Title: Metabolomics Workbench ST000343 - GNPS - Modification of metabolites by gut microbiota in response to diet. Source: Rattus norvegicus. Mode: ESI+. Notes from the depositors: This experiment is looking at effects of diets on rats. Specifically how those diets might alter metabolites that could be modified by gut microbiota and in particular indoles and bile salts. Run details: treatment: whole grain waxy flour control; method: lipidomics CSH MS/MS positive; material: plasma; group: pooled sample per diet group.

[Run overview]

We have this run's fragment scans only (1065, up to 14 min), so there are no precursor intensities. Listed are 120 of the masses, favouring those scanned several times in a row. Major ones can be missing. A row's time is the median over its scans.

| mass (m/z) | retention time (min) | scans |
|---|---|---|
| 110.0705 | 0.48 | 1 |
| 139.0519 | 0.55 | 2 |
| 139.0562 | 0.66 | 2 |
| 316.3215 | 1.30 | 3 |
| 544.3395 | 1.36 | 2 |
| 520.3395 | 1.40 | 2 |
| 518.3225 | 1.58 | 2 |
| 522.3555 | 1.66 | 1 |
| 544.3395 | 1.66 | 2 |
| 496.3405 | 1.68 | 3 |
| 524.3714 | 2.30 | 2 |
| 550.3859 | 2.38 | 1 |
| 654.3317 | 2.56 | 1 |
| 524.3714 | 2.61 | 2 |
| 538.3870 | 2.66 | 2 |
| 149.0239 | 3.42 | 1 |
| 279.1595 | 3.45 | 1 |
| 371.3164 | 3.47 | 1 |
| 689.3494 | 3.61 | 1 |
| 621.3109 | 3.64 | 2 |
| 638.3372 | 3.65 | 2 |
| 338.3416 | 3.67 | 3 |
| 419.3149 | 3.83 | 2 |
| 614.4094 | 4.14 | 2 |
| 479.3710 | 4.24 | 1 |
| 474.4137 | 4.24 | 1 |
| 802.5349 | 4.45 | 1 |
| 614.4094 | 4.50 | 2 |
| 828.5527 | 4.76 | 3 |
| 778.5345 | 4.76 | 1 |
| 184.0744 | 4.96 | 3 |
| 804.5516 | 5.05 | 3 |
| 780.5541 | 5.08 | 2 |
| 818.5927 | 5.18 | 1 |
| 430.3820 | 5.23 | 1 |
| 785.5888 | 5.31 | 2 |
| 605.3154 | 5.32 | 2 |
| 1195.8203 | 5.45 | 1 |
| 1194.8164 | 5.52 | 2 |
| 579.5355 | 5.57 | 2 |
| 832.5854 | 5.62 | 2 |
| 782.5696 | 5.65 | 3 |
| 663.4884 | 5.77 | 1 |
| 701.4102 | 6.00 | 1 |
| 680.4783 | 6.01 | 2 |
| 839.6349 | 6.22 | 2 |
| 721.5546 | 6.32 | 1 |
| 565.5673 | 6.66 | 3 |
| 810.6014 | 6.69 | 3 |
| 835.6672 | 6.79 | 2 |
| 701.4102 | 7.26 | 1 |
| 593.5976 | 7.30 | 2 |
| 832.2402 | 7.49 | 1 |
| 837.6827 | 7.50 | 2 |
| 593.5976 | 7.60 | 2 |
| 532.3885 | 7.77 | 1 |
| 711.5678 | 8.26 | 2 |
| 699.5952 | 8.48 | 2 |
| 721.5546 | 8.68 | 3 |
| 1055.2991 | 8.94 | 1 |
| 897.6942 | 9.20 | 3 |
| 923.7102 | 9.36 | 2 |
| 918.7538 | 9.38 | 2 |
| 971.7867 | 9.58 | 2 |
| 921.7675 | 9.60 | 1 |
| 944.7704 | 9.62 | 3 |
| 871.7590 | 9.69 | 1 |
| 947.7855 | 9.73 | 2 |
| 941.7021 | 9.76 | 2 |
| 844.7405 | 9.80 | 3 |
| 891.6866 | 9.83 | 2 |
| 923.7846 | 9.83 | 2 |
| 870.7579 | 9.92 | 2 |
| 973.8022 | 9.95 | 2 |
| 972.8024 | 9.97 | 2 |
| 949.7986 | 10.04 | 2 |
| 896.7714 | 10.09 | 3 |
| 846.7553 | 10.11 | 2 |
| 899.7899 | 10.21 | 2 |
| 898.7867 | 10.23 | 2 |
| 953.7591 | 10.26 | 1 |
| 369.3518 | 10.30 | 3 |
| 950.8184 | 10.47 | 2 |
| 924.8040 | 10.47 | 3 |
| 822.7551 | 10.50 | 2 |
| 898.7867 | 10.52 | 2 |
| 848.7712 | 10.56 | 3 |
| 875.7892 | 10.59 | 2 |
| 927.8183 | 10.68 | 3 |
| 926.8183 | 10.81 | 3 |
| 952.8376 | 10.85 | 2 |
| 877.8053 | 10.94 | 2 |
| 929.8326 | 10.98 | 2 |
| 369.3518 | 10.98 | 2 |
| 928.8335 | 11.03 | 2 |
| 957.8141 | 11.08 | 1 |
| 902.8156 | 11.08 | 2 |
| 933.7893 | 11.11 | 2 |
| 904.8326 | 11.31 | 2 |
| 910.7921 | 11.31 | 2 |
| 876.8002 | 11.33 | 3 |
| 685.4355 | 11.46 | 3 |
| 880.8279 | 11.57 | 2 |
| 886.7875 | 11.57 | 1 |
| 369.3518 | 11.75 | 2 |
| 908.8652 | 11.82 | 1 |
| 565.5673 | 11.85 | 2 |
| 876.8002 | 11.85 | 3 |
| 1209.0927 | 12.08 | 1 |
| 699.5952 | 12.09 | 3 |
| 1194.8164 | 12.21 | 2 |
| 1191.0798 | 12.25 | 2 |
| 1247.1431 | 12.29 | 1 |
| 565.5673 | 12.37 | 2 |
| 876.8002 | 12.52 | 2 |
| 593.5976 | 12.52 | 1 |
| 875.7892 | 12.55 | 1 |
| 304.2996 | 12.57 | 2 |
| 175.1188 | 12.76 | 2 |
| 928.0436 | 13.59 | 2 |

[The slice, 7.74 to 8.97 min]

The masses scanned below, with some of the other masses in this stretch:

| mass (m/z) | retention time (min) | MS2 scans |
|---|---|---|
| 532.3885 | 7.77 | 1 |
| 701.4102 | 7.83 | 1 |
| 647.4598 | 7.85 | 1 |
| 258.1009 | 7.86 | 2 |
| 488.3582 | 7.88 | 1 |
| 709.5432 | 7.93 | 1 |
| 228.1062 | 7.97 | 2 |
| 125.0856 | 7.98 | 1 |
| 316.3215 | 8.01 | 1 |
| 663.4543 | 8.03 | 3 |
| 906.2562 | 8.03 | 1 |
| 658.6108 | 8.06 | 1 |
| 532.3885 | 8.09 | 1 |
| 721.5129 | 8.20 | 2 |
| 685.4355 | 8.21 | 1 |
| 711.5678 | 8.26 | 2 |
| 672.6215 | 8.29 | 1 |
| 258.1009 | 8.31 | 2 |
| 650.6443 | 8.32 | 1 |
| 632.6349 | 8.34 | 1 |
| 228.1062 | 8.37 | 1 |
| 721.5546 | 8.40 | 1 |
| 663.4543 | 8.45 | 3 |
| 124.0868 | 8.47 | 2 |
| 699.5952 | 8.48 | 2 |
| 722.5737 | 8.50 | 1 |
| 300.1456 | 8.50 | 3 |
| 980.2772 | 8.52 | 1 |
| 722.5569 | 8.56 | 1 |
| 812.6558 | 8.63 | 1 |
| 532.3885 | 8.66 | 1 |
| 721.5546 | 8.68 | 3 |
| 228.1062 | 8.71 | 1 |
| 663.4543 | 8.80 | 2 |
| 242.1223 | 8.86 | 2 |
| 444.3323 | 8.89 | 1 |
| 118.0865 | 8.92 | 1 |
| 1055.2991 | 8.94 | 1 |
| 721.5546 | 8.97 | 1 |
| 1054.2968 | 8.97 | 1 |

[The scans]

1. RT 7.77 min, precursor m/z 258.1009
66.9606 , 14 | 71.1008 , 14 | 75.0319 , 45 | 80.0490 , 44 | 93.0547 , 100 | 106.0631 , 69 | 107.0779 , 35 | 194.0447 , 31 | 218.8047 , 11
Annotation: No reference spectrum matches. No confident formula.

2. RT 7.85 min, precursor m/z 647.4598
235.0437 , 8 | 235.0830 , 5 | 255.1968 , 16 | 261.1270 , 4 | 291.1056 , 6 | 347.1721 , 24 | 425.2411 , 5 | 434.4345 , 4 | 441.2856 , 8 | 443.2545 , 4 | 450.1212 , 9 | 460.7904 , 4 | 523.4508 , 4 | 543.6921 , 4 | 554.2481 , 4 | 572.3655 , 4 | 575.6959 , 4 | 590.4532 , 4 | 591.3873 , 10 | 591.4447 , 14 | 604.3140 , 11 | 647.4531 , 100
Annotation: Best ion formula, uncertain: C42H64O3P+. This scan alone may not settle the call.

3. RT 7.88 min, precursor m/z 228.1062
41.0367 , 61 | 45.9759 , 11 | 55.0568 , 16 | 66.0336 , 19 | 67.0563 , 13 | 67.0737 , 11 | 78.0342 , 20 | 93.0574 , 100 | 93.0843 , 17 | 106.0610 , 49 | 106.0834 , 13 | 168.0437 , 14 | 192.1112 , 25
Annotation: Best ion formula, uncertain: C11H18NO2S+. The call may need more than this one scan. Much of the strong signal is not assigned to this ion.

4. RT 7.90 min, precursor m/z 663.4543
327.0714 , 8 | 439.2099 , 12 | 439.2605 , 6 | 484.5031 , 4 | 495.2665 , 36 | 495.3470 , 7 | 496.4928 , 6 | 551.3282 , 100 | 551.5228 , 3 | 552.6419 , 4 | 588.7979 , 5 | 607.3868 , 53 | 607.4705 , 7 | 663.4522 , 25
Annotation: Likely Tris(2,4-di-tert-butylphenyl)phosphate, CC(C)(C)c1ccc(OP(=O)(Oc2ccc(C(C)(C)C)cc2C(C)(C)C)Oc2ccc(C(C)(C)C)cc2C(C)(C)C)c(C(C)(C)C)c1 (C42H63O4P, [M+H]+). This scan alone may not settle the call. (p = 0.74).
Peak formulas, by exact mass: 551.3282 C34H48O4P+; 607.3868 C38H56O4P+; 663.4522 C42H64O4P+ precursor
Chance of each structure for C42H63O4P [M+H]+: Tris(2,4-di-tert-butylphenyl)phosphate, CC(C)(C)c1ccc(OP(=O)(Oc2ccc(C(C)(C)C)cc2C(C)(C)C)Oc2ccc(C(C)(C)C)cc2C(C)(C)C)c(C(C)(C)C)c1: 0.74; tris(3,5-ditert-butylphenyl) phosphate, CC(C)(C)c1cc(OP(=O)(Oc2cc(C(C)(C)C)cc(C(C)(C)C)c2)Oc2cc(C(C)(C)C)cc(C(C)(C)C)c2)cc(C(C)(C)C)c1: 0.04; not listed: 0.22

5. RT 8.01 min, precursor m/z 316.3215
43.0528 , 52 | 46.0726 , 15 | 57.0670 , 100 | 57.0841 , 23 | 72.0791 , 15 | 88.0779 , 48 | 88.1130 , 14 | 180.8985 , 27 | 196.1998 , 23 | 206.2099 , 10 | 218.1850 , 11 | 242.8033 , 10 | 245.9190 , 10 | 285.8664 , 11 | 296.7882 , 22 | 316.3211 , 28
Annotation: Best ion formula, uncertain: C19H42NO2+. Much of the strong signal is not assigned to this ion.

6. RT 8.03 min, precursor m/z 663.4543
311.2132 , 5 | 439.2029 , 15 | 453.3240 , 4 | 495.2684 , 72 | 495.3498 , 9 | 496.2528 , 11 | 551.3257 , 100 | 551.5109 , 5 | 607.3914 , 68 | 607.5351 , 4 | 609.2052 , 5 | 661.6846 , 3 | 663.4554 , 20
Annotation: Likely Tris(2,4-di-tert-butylphenyl)phosphate, CC(C)(C)c1ccc(OP(=O)(Oc2ccc(C(C)(C)C)cc2C(C)(C)C)Oc2ccc(C(C)(C)C)cc2C(C)(C)C)c(C(C)(C)C)c1 (C42H63O4P, [M+H]+). This scan alone may not settle the call. (p = 0.74).
Peak formulas, by exact mass: 439.2029 C26H32O4P+; 551.3257 C34H48O4P+; 607.3914 C38H56O4P+; 663.4554 C42H64O4P+ precursor
Chance of each structure for C42H63O4P [M+H]+: Tris(2,4-di-tert-butylphenyl)phosphate, CC(C)(C)c1ccc(OP(=O)(Oc2ccc(C(C)(C)C)cc2C(C)(C)C)Oc2ccc(C(C)(C)C)cc2C(C)(C)C)c(C(C)(C)C)c1: 0.74; tris(3,5-ditert-butylphenyl) phosphate, CC(C)(C)c1cc(OP(=O)(Oc2cc(C(C)(C)C)cc(C(C)(C)C)c2)Oc2cc(C(C)(C)C)cc(C(C)(C)C)c2)cc(C(C)(C)C)c1: 0.04; not listed: 0.22

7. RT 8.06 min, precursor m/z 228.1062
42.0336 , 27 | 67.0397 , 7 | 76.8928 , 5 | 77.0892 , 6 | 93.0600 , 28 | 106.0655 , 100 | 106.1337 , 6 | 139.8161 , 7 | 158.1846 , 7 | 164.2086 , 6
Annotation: Likely formula C11H17NO2S ([M+H]+, ion C11H18NO2S+). This scan alone may not settle the call. (p = 0.78).
Peak formulas, by exact mass: 42.0336 C2H4N+; 106.0655 C7H8N+

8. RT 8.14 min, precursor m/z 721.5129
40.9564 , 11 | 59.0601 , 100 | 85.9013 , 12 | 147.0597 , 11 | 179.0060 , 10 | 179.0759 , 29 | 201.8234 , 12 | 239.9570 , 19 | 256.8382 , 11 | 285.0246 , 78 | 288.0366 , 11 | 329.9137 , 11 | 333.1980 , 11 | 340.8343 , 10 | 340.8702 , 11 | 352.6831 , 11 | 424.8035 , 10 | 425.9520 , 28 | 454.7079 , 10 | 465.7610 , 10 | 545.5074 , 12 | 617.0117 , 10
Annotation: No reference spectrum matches. No confident formula.

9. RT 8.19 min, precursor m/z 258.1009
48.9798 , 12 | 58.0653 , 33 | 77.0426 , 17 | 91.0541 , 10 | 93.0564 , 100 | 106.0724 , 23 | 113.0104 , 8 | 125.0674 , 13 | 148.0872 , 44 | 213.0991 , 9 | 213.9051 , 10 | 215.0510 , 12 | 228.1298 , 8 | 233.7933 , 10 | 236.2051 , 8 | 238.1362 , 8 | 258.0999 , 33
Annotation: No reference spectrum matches. No confident formula.

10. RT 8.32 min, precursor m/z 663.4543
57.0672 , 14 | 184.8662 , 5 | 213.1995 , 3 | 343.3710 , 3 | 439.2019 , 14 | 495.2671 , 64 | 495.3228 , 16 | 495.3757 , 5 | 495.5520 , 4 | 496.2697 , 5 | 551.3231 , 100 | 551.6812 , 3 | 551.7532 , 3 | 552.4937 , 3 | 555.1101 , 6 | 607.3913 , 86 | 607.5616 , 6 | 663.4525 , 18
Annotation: Ion formula C42H64O4P+; adduct and structure open. This scan alone may not settle the call.

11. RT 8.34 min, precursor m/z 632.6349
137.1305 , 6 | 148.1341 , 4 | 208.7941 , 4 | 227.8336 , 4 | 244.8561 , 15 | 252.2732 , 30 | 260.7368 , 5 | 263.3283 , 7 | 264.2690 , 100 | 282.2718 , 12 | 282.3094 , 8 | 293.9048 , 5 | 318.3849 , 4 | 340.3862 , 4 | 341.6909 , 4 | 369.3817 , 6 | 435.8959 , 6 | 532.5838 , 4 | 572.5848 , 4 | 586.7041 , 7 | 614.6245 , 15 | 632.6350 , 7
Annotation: Cer 18:1;O2/24:0, C42H83NO3, [M+H-H2O]+; ceramide by its class-specific fragments.

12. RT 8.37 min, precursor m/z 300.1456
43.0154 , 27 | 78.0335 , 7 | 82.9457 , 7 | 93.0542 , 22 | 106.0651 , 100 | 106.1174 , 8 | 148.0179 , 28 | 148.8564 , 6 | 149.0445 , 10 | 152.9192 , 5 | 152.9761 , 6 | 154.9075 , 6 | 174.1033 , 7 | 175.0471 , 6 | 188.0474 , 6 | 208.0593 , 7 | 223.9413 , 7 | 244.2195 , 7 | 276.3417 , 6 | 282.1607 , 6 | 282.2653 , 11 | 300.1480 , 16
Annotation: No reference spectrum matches. Ranked ion formulas (unconfirmed): C14H22NO6+, score 0.16.

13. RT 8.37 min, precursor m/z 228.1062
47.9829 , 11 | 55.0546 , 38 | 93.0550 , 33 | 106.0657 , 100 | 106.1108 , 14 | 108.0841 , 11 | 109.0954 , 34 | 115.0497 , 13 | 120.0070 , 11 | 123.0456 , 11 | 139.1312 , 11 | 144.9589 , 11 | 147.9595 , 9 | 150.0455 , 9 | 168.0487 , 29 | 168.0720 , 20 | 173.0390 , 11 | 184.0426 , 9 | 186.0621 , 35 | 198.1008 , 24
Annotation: Ion formula C11H18NO2S+; adduct and structure open. This scan alone may not settle the call. Much of the strong signal is not assigned to this ion.

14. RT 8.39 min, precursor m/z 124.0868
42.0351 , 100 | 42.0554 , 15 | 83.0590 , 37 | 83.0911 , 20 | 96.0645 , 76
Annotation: Best ion formula, uncertain: C6H10N3+.

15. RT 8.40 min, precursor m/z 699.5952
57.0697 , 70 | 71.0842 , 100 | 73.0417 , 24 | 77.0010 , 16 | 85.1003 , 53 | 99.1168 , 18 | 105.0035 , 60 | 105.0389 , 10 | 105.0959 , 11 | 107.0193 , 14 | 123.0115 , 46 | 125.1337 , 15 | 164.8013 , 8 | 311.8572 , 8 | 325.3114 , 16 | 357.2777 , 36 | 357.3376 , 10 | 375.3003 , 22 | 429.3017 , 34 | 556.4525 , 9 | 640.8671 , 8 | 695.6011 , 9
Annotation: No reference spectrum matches. No confident formula.

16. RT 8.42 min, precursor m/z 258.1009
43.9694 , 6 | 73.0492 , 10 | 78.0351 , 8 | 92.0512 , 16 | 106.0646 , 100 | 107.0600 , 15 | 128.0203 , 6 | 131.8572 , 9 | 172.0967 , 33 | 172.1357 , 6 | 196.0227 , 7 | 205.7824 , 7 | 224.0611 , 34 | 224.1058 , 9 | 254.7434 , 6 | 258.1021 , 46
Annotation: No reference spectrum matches. No confident formula.

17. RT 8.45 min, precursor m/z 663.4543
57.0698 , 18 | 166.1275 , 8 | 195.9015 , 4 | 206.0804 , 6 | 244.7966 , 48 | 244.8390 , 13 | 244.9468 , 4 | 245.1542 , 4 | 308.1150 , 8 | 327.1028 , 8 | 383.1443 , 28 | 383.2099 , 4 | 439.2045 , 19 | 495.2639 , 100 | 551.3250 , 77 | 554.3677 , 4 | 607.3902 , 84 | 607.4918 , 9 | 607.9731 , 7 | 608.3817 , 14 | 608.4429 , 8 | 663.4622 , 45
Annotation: [M+H]+ of C42H63O4P; a weak lead is Tris(2,4-di-tert-butylphenyl)phosphate, CC(C)(C)c1ccc(OP(=O)(Oc2ccc(C(C)(C)C)cc2C(C)(C)C)Oc2ccc(C(C)(C)C)cc2C(C)(C)C)c(C(C)(C)C)c1 or something close to it. This scan alone may not settle the call. (p = 0.54).
Peak formulas, by exact mass: 57.0698 C4H9+; 495.2639 C30H40O4P+; 551.3250 C34H48O4P+; 607.3902 C38H56O4P+
Chance of each structure for C42H63O4P [M+H]+: Tris(2,4-di-tert-butylphenyl)phosphate, CC(C)(C)c1ccc(OP(=O)(Oc2ccc(C(C)(C)C)cc2C(C)(C)C)Oc2ccc(C(C)(C)C)cc2C(C)(C)C)c(C(C)(C)C)c1: 0.29; not listed: 0.71

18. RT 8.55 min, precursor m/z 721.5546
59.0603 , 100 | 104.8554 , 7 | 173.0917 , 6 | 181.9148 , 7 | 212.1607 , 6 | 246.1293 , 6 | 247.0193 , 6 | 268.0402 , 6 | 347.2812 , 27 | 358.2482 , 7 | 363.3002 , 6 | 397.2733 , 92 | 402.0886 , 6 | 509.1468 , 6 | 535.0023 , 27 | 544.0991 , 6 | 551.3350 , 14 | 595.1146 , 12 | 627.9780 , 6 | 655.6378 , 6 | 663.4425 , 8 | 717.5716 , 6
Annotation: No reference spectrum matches. No confident formula.

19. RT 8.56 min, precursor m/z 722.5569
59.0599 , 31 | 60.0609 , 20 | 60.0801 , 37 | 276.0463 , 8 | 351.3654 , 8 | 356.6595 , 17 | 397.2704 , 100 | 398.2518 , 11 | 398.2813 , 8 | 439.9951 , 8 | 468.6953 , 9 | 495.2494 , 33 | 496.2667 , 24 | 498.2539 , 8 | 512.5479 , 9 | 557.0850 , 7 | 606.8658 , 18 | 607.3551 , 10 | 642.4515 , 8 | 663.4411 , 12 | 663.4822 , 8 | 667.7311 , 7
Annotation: Best ion formula, uncertain: C42H76NO8+.

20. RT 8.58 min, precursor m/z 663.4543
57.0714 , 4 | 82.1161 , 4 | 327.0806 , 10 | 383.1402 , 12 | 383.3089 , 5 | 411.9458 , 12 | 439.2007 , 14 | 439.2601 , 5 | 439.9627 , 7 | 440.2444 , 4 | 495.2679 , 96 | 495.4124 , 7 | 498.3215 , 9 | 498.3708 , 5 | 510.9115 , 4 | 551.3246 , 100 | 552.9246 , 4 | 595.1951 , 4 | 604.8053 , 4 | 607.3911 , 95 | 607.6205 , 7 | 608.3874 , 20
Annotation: [M+H]+ of C42H63O4P; a weak lead is Tris(2,4-di-tert-butylphenyl)phosphate, CC(C)(C)c1ccc(OP(=O)(Oc2ccc(C(C)(C)C)cc2C(C)(C)C)Oc2ccc(C(C)(C)C)cc2C(C)(C)C)c(C(C)(C)C)c1 or something close to it. This scan alone may not settle the call. (p = 0.54).
Peak formulas, by exact mass: 383.1402 C22H24O4P+; 439.2007 C26H32O4P+; 551.3246 C34H48O4P+; 607.3911 C38H56O4P+
Chance of each structure for C42H63O4P [M+H]+: Tris(2,4-di-tert-butylphenyl)phosphate, CC(C)(C)c1ccc(OP(=O)(Oc2ccc(C(C)(C)C)cc2C(C)(C)C)Oc2ccc(C(C)(C)C)cc2C(C)(C)C)c(C(C)(C)C)c1: 0.29; not listed: 0.71

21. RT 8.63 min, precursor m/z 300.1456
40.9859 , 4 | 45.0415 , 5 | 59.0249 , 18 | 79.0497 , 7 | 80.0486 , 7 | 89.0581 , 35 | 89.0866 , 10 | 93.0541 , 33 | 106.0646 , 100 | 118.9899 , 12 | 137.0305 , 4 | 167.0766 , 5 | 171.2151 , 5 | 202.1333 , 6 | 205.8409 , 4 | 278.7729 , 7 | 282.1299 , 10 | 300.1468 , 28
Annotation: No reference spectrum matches. No confident formula.

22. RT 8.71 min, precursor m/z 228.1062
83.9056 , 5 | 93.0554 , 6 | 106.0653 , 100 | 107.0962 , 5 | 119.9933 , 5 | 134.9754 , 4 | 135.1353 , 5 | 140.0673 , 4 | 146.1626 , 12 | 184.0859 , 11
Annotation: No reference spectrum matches. Ranked ion formulas (unconfirmed): C11H18NO2S+, score 0.08.

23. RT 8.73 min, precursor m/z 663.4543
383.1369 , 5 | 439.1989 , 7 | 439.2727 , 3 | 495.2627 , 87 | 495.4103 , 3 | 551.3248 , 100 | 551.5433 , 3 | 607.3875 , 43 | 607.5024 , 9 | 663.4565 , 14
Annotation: C42H63O4P, seen as [M+H]+. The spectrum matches Tris(2,4-di-tert-butylphenyl)phosphate, CC(C)(C)c1ccc(OP(=O)(Oc2ccc(C(C)(C)C)cc2C(C)(C)C)Oc2ccc(C(C)(C)C)cc2C(C)(C)C)c(C(C)(C)C)c1 (MSI level 2).
Peak formulas, by exact mass: 495.2627 C30H40O4P+; 551.3248 C34H48O4P+; 607.3875 C38H56O4P+; 663.4565 C42H64O4P+ precursor

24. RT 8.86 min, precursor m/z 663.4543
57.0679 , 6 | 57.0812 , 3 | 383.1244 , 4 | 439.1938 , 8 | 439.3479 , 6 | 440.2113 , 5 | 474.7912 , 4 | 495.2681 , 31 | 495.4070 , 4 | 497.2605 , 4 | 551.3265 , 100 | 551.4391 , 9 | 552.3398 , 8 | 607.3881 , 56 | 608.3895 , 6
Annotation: Likely Tris(2,4-di-tert-butylphenyl)phosphate, CC(C)(C)c1ccc(OP(=O)(Oc2ccc(C(C)(C)C)cc2C(C)(C)C)Oc2ccc(C(C)(C)C)cc2C(C)(C)C)c(C(C)(C)C)c1 (C42H63O4P, [M+H]+). This scan alone may not settle the call. (p = 0.74).
Peak formulas, by exact mass: 551.3265 C34H48O4P+; 607.3881 C38H56O4P+
Chance of each structure for C42H63O4P [M+H]+: Tris(2,4-di-tert-butylphenyl)phosphate, CC(C)(C)c1ccc(OP(=O)(Oc2ccc(C(C)(C)C)cc2C(C)(C)C)Oc2ccc(C(C)(C)C)cc2C(C)(C)C)c(C(C)(C)C)c1: 0.74; tris(3,5-ditert-butylphenyl) phosphate, CC(C)(C)c1cc(OP(=O)(Oc2cc(C(C)(C)C)cc(C(C)(C)C)c2)Oc2cc(C(C)(C)C)cc(C(C)(C)C)c2)cc(C(C)(C)C)c1: 0.04; not listed: 0.22

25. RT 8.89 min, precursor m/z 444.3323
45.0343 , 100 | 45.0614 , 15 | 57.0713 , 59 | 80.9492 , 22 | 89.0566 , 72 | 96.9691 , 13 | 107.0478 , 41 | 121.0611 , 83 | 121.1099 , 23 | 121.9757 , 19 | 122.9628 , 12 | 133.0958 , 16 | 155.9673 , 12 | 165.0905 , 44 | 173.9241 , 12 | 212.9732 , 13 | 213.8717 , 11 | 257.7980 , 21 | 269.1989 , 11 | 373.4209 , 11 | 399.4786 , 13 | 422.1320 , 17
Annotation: Best ion formula, uncertain: C24H46NO6+. Much of the strong signal is not assigned to this ion.

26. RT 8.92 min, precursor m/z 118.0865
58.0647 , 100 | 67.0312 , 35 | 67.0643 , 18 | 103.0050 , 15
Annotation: Ion formula C5H12NO2+; adduct and structure open. (p = 1.00).
Peak formulas, by exact mass: 58.0647 C3H8N+

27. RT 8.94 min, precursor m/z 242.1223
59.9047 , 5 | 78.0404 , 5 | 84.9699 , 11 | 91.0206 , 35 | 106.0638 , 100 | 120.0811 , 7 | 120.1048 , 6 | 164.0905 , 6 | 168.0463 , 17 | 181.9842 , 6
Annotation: Best ion formula, uncertain: C12H20NO2S+. This scan alone may not settle the call.

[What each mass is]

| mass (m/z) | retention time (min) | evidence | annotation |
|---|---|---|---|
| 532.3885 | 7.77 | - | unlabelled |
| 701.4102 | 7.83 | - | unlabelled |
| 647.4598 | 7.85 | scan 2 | tentatively C42H64O3P+ |
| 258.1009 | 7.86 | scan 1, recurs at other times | unlabelled (perhaps background, or a peak's tail) |
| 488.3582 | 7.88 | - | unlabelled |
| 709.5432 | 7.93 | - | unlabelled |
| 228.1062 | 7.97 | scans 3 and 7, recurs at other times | probably C11H17NO2S [M+H]+ (perhaps background, or a peak's tail) |
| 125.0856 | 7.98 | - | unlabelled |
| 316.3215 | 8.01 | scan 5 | tentatively C19H42NO2+ (the spectrum may be mixed) |
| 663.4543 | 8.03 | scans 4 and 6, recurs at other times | likely Tris(2,4-di-tert-butylphenyl)phosphate, C42H63O4P [M+H]+, usually a lab contaminant (perhaps background, or a peak's tail) |
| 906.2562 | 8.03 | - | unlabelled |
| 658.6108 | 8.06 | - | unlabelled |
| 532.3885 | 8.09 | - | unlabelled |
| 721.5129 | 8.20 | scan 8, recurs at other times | unlabelled (perhaps background, or a peak's tail) |
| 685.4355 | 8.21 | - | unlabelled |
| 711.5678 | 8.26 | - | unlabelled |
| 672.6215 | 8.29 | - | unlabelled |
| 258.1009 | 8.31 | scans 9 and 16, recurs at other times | unlabelled (perhaps background, or a peak's tail) |
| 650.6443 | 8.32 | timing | probably [M+H]+ of the molecule that gives 632.6349 (Cer 18:1;O2/24:0) |
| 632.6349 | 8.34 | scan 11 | Cer 18:1;O2/24:0, C42H83NO3 [M+H-H2O]+ |
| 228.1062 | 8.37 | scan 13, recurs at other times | probably C11H18NO2S+ (the spectrum may be mixed) (perhaps background, or a peak's tail) |
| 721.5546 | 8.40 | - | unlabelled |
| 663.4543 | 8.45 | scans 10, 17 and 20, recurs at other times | tentatively Tris(2,4-di-tert-butylphenyl)phosphate or an isomer, C42H63O4P [M+H]+, usually a lab contaminant (perhaps background, or a peak's tail) |
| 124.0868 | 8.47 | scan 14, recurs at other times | tentatively C6H10N3+ (perhaps background, or a peak's tail) |
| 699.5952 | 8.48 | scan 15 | unlabelled |
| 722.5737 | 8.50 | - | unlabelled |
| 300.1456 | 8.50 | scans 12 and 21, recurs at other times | unlabelled (perhaps background, or a peak's tail) |
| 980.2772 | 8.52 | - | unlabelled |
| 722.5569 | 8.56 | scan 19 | tentatively C42H76NO8+ |
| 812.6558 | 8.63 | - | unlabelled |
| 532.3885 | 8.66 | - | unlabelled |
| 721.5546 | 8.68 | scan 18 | unlabelled |
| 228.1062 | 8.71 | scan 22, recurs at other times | unlabelled (perhaps background, or a peak's tail) |
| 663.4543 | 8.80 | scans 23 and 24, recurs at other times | putatively Tris(2,4-di-tert-butylphenyl)phosphate, C42H63O4P [M+H]+, usually a lab contaminant (perhaps background, or a peak's tail) |
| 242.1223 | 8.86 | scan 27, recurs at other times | tentatively C12H20NO2S+ (perhaps background, or a peak's tail) |
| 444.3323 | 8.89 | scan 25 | tentatively C24H46NO6+ (the spectrum may be mixed) |
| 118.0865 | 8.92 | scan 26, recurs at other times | C5H12NO2+ (perhaps background, or a peak's tail) |
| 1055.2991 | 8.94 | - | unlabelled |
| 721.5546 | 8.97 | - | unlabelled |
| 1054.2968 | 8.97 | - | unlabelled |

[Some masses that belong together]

- At 8.34 min, 2 masses probably come from one molecule, Cer 18:1;O2/24:0 (C42H83NO3): 632.6349 [M+H-H2O]+ and 650.6443 [M+H]+.